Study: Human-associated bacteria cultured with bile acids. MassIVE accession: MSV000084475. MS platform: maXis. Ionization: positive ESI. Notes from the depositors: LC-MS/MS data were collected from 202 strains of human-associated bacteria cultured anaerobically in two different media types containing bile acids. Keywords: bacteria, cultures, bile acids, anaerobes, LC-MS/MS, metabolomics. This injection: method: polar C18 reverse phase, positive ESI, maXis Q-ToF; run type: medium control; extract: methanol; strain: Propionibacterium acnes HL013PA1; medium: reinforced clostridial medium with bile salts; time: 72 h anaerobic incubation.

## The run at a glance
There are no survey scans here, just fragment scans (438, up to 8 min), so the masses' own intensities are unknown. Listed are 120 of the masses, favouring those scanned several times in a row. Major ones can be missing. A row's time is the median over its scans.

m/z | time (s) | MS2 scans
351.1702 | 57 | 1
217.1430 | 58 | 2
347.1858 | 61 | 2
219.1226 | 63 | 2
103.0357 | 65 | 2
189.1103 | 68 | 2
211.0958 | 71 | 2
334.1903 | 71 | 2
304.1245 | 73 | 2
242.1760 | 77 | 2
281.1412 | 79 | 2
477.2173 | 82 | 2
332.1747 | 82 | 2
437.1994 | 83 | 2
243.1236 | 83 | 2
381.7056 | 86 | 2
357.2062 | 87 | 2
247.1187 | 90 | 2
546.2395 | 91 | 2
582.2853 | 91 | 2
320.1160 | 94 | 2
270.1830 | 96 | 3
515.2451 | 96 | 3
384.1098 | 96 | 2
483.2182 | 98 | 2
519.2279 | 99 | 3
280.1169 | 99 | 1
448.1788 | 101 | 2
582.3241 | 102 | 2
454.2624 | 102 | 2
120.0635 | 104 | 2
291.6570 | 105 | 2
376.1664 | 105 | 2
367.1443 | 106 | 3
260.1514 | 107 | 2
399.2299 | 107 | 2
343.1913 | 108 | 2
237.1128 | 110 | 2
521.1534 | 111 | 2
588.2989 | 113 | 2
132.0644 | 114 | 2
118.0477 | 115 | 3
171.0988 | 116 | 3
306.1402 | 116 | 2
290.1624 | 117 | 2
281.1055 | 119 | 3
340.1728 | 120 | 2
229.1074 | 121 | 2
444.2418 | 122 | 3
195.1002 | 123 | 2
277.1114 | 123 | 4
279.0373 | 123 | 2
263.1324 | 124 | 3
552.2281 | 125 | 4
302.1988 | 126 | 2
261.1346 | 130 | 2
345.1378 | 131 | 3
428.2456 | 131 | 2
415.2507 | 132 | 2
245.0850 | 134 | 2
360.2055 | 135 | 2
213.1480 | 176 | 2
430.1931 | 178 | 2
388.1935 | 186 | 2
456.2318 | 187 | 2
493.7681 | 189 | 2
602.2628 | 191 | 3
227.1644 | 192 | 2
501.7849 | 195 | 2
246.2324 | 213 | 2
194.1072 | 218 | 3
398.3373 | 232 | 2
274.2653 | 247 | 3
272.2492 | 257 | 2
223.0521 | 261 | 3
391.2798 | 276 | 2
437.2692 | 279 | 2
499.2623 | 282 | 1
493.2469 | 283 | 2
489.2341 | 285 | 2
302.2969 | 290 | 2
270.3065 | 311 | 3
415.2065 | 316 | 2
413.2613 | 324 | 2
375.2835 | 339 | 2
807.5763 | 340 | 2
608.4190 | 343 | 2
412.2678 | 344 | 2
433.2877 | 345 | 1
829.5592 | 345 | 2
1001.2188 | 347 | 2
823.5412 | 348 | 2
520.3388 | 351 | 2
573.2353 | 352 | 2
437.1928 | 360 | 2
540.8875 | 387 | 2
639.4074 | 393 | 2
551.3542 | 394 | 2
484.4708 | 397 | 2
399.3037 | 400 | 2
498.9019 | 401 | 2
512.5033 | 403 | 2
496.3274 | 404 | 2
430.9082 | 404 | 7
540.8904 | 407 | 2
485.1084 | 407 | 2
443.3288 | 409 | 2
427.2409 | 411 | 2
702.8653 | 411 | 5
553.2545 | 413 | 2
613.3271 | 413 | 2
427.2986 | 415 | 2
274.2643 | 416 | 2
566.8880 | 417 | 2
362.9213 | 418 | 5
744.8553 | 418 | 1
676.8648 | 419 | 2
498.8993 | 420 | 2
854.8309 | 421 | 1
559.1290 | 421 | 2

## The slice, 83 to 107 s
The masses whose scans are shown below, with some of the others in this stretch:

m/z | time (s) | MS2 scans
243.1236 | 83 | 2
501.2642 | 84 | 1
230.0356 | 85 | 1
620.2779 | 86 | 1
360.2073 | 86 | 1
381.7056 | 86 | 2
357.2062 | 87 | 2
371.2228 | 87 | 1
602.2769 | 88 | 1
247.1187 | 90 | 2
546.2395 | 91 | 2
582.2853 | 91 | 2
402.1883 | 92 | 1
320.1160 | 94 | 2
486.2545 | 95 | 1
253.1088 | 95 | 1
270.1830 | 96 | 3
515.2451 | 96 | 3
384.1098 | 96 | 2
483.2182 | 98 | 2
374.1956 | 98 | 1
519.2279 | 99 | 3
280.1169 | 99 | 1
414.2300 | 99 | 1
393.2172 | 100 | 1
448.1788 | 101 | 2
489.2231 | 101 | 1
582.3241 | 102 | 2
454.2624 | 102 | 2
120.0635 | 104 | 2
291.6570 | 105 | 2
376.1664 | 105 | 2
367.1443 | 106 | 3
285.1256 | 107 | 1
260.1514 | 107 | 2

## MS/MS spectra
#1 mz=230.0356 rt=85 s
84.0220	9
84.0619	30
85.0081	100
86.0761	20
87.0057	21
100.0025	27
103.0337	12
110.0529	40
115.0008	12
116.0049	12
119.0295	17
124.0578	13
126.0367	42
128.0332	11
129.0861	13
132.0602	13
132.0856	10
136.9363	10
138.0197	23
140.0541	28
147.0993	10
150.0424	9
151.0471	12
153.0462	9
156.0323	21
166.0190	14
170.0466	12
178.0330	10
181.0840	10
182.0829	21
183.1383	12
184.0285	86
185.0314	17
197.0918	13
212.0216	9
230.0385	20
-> Precursor loses CH2O2 + H2O to 166.0190. No formula scored well. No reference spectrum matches.

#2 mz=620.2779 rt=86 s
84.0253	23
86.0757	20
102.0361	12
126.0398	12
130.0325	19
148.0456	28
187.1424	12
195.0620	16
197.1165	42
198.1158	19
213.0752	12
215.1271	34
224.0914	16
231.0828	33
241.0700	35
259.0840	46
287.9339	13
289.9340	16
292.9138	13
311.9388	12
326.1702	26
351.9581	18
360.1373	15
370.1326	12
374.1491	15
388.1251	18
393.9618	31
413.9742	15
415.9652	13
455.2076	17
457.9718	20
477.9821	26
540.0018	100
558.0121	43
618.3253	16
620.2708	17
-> Tentative composition C25H42N5O13+. This scan alone may not settle the call.

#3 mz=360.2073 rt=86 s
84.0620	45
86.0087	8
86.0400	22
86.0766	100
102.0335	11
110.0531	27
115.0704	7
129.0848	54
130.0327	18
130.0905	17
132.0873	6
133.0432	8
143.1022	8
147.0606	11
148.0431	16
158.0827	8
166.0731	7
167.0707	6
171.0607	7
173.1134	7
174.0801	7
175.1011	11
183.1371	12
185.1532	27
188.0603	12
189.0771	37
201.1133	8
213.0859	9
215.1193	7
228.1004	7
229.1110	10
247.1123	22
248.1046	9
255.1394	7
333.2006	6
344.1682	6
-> By mass alone: 102.0335 C7H4N+. No formula scored well. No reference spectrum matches.

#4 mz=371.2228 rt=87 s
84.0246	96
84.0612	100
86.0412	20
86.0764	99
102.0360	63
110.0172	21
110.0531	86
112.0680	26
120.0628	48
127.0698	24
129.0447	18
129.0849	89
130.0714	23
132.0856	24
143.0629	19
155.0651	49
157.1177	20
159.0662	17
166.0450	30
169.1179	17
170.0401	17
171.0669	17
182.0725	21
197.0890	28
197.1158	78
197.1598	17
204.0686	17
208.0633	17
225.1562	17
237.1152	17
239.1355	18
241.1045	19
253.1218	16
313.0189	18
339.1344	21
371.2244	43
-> By mass alone: 129.0447 C8H5N2+. No formula scored well. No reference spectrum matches.

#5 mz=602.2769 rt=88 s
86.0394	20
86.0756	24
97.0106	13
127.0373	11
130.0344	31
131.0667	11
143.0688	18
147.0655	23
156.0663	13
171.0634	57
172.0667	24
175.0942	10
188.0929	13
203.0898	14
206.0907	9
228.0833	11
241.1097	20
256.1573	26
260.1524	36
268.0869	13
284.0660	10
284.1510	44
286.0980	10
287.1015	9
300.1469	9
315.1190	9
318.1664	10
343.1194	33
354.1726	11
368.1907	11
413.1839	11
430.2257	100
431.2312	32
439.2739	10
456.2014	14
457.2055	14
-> Likely formula C24H39N7O11 ([M+H]+, ion C24H40N7O11+). This scan alone may not settle the call. Confidence 0.85.
Assigned peaks:
- 456.2014 = C21H26N7O5+
- 354.1726 = C10H24N7O7+
- 343.1194 = C8H19N6O9+
- 287.1015 = C15H15N2O4+
- 284.1510 = C15H18N5O+
- 284.0660 = C14H10N3O4+
- 268.0869 = C18H10N3+
- 260.1524 = C15H20N2O2+•
- 256.1573 = C16H20N2O+•
- 188.0929 = C9H10N5+
- 156.0663 = C7H10NO3+
- 127.0373 = C4H5N3O2+•

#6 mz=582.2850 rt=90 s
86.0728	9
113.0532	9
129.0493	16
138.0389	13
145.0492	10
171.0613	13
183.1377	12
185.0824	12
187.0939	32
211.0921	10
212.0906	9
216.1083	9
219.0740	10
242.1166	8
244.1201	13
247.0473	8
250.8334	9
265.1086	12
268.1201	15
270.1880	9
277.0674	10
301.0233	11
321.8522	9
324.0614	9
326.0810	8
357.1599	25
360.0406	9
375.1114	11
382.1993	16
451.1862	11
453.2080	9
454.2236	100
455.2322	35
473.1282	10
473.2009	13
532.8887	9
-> Tentative composition C25H40N7O9+. This scan alone may not settle the call. Confidence 0.66.
Assigned peaks:
- 454.2236 = C15H32N7O9+
- 453.2080 = C19H29N6O7+
- 270.1880 = C7H24N7O4+
- 268.1201 = C14H14N5O+
- 244.1201 = C12H14N5O+
- 242.1166 = C15H16NO2+
- 216.1083 = C7H14N5O3+
- 211.0921 = C6H15N2O6+
- 185.0824 = C10H9N4+
- 183.1377 = C11H19O2+
- 171.0613 = C3H11N2O6+
- 145.0492 = C6H9O4+
- 138.0389 = C3H8NO5+
Structure candidates for C25H39N7O9 [M+H]+, most likely first:
- CC(N)C(=O)NCC(=O)N1CCCC1C(=O)N1CC(O)CC1C(=O)NCC(=O)N1CCCC1C(=O)NC(C)C(=O)O (in silico): 0.10
- not listed: 0.90

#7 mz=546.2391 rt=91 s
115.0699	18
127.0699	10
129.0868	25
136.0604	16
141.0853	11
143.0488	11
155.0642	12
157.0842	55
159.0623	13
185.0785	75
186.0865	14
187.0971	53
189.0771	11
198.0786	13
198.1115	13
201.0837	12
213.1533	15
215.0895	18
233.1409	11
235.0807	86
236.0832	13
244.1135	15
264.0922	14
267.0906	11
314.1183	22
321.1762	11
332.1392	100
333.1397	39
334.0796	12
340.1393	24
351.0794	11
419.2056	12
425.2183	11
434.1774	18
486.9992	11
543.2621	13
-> Tentative composition C22H36N5O11+. This scan alone may not settle the call. Confidence 0.69.
Assigned peaks:
- 434.1774 = C17H28N3O10+
- 419.2056 = C21H29N3O6+•
- 351.0794 = C10H15N4O10+
- 340.1393 = C16H22NO7+
- 332.1392 = C8H22N5O9+
- 321.1762 = C12H25N4O6+
- 314.1183 = C9H20N3O9+
- 267.0906 = C19H11N2+
- 264.0922 = C7H14N5O6+
- 235.0807 = C9H15O7+
- 215.0895 = C8H13N3O4+•
- 189.0771 = C9H9N4O+
- 186.0865 = C7H12N3O3+
- 185.0785 = C7H11N3O3+•
- 143.0488 = C10H7O+
- 136.0604 = C4H10NO4+

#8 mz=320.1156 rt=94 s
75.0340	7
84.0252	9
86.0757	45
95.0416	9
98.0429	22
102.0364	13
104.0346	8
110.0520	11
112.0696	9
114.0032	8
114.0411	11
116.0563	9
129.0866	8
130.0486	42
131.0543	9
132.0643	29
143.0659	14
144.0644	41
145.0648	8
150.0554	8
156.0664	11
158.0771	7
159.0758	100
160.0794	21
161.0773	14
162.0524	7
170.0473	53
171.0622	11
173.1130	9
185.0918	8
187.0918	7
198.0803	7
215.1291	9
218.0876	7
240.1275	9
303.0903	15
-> By mass alone: 156.0664 C7H10NO3+, 104.0346 C3H6NO3+. No formula scored well. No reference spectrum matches.

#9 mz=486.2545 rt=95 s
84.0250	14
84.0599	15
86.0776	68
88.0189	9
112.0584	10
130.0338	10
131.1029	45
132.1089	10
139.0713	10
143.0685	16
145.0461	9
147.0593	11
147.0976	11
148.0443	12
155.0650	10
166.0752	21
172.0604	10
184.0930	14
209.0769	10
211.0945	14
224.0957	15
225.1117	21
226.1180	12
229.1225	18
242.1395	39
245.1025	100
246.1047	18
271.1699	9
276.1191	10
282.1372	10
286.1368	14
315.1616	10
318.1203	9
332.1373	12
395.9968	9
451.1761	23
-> Tentative composition C21H36N5O8+. This scan alone may not settle the call. Confidence 0.68.
Assigned peaks:
- 276.1191 = C10H18N3O6+
- 271.1699 = C18H23O2+
- 229.1225 = C15H17O2+
- 226.1180 = C10H16N3O3+
- 225.1117 = C12H17O4+
- 224.0957 = C14H12N2O+•
- 211.0945 = C9H13N3O3+•
- 209.0769 = C6H13N2O6+
- 184.0930 = C4H14N3O5+
- 172.0604 = C7H10NO4+
- 139.0713 = C3H11N2O4+
Structure candidates for C21H35N5O8 [M+H]+, most likely first:
- CC(C)CC(N)C(=O)NC(CCC(N)=O)C(=O)N1CCCC1C(=O)NC(CCC(=O)O)C(=O)O (in silico): 0.06
- CCC(C)C(N)C(=O)NC(CCC(N)=O)C(=O)N1CCCC1C(=O)NC(CCC(=O)O)C(=O)O (in silico): 0.04
- not listed: 0.90

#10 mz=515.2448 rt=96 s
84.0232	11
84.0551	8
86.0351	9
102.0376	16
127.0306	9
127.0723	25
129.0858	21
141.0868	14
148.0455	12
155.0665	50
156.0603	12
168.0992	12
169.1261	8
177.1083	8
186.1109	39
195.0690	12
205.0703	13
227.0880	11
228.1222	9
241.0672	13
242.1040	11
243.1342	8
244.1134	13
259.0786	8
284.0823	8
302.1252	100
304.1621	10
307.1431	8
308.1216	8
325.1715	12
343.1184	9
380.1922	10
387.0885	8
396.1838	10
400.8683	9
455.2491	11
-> Likely formula C21H34N6O9 ([M+H]+, ion C21H35N6O9+). This scan alone may not settle the call. Confidence 0.82.
Assigned peaks:
- 387.0885 = C12H15N6O9+
- 325.1715 = C11H25N4O7+
- 307.1431 = C19H19N2O2+
- 304.1621 = C11H22N5O5+
- 284.0823 = C6H14N5O8+
- 242.1040 = C12H12N5O+
- 228.1222 = C11H18NO4+
- 205.0703 = C8H13O6+
- 155.0665 = C3H11N2O5+
- 84.0551 = C3H6N3+
Structure candidates for C21H34N6O9 [M+H]+, most likely first:
- CC(C)C(NC(=O)C(N)CC(N)=O)C(=O)N1CCCC1C(=O)NCC(=O)NC(CCC(=O)O)C(=O)O (in silico): 0.11
- not listed: 0.89

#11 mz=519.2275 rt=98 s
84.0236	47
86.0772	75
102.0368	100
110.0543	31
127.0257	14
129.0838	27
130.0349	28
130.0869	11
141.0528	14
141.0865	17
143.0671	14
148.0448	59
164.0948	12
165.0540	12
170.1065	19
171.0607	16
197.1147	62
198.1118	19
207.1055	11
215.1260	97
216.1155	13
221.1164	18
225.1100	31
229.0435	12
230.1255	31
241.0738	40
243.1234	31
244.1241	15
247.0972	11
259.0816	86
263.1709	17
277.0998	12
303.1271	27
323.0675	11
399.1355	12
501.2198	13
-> Tentative composition C21H35N4O11+. This scan alone may not settle the call. Confidence 0.55.
Assigned peaks:
- 501.2198 = C21H33N4O10+ loss of H2O
- 399.1355 = C12H23N4O11+
- 277.0998 = C5H17N4O9+
- 263.1709 = C10H23N4O4+
- 241.0738 = C14H11NO3+•
- 225.1100 = C10H15N3O3+•
- 221.1164 = C13H17O3+
- 216.1155 = C14H16O2+•
- 207.1055 = C15H13N+•
- 198.1118 = C10H16NO3+
- 197.1147 = C9H15N3O2+•
- 171.0607 = C3H11N2O6+
- 165.0540 = C9H9O3+
- 164.0948 = C9H12N2O+•
- 141.0528 = C5H7N3O2+•

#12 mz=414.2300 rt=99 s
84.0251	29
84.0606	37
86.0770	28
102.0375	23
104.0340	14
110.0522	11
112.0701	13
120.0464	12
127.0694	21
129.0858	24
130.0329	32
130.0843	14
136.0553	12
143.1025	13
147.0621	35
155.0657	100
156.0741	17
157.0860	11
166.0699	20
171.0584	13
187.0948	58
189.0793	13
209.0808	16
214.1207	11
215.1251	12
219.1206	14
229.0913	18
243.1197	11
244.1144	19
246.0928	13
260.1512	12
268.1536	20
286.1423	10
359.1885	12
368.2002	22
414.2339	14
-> By mass alone: 157.0860 C8H13O3+, 104.0340 C3H6NO3+. No formula scored well. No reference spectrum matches.

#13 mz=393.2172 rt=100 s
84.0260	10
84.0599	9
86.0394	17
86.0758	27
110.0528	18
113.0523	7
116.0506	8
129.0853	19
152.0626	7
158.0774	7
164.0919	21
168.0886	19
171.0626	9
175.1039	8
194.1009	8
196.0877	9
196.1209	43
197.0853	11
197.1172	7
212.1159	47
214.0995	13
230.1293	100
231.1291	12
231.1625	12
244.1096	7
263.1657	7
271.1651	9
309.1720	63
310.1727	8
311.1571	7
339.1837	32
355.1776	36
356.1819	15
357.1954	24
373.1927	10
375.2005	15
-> Precursor loses 2 H2O to 357.1954, 3 H2O to 339.1837. No formula scored well. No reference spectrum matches.

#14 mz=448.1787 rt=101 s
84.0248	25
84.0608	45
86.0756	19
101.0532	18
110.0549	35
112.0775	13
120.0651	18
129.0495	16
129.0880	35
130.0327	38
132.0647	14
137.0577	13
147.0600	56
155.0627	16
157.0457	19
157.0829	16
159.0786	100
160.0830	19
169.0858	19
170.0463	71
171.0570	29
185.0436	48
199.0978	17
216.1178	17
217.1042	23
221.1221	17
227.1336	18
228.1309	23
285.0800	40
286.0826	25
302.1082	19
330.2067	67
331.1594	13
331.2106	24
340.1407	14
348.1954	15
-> By mass alone: 132.0647 C5H10NO3+, 120.0651 C4H10NO3+. No formula scored well. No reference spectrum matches.

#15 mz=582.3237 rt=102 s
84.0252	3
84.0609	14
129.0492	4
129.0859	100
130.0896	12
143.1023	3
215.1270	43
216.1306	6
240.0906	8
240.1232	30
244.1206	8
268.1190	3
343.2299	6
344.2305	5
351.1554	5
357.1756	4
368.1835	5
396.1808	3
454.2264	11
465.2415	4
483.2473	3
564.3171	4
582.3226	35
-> Ion formula C26H44N7O8+; adduct and structure open. This scan alone may not settle the call.

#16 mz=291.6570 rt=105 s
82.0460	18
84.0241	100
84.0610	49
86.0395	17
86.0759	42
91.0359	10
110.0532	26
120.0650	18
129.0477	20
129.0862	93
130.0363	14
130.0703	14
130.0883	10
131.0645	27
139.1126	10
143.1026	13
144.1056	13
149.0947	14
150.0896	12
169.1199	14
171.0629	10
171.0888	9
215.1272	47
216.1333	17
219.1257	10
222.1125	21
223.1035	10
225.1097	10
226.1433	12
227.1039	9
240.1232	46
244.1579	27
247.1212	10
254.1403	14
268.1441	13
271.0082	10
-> No formula scored well. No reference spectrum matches.

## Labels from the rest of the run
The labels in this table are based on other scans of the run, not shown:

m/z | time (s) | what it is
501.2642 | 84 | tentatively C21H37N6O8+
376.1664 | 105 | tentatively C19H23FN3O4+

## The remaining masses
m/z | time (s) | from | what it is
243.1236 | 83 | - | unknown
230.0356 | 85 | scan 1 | unknown
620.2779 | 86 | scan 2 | tentatively C25H42N5O13+
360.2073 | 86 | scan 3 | unknown
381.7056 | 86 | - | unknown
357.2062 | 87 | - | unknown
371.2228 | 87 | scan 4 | unknown
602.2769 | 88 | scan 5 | probably C24H39N7O11 [M+H]+
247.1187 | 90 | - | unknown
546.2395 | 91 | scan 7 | tentatively C22H36N5O11+
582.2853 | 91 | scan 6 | tentatively C25H40N7O9+
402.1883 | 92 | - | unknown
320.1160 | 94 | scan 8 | unknown
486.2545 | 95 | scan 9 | tentatively C21H36N5O8+
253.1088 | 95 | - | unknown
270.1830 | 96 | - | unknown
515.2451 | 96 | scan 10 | probably C21H34N6O9 [M+H]+
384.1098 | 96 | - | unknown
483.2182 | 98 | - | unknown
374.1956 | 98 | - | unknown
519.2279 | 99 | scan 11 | tentatively C21H35N4O11+
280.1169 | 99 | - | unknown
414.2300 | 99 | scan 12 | unknown
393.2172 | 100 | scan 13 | unknown
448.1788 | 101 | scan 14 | unknown
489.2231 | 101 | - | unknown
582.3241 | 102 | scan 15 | probably C26H44N7O8+
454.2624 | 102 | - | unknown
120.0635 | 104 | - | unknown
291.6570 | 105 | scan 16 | unknown
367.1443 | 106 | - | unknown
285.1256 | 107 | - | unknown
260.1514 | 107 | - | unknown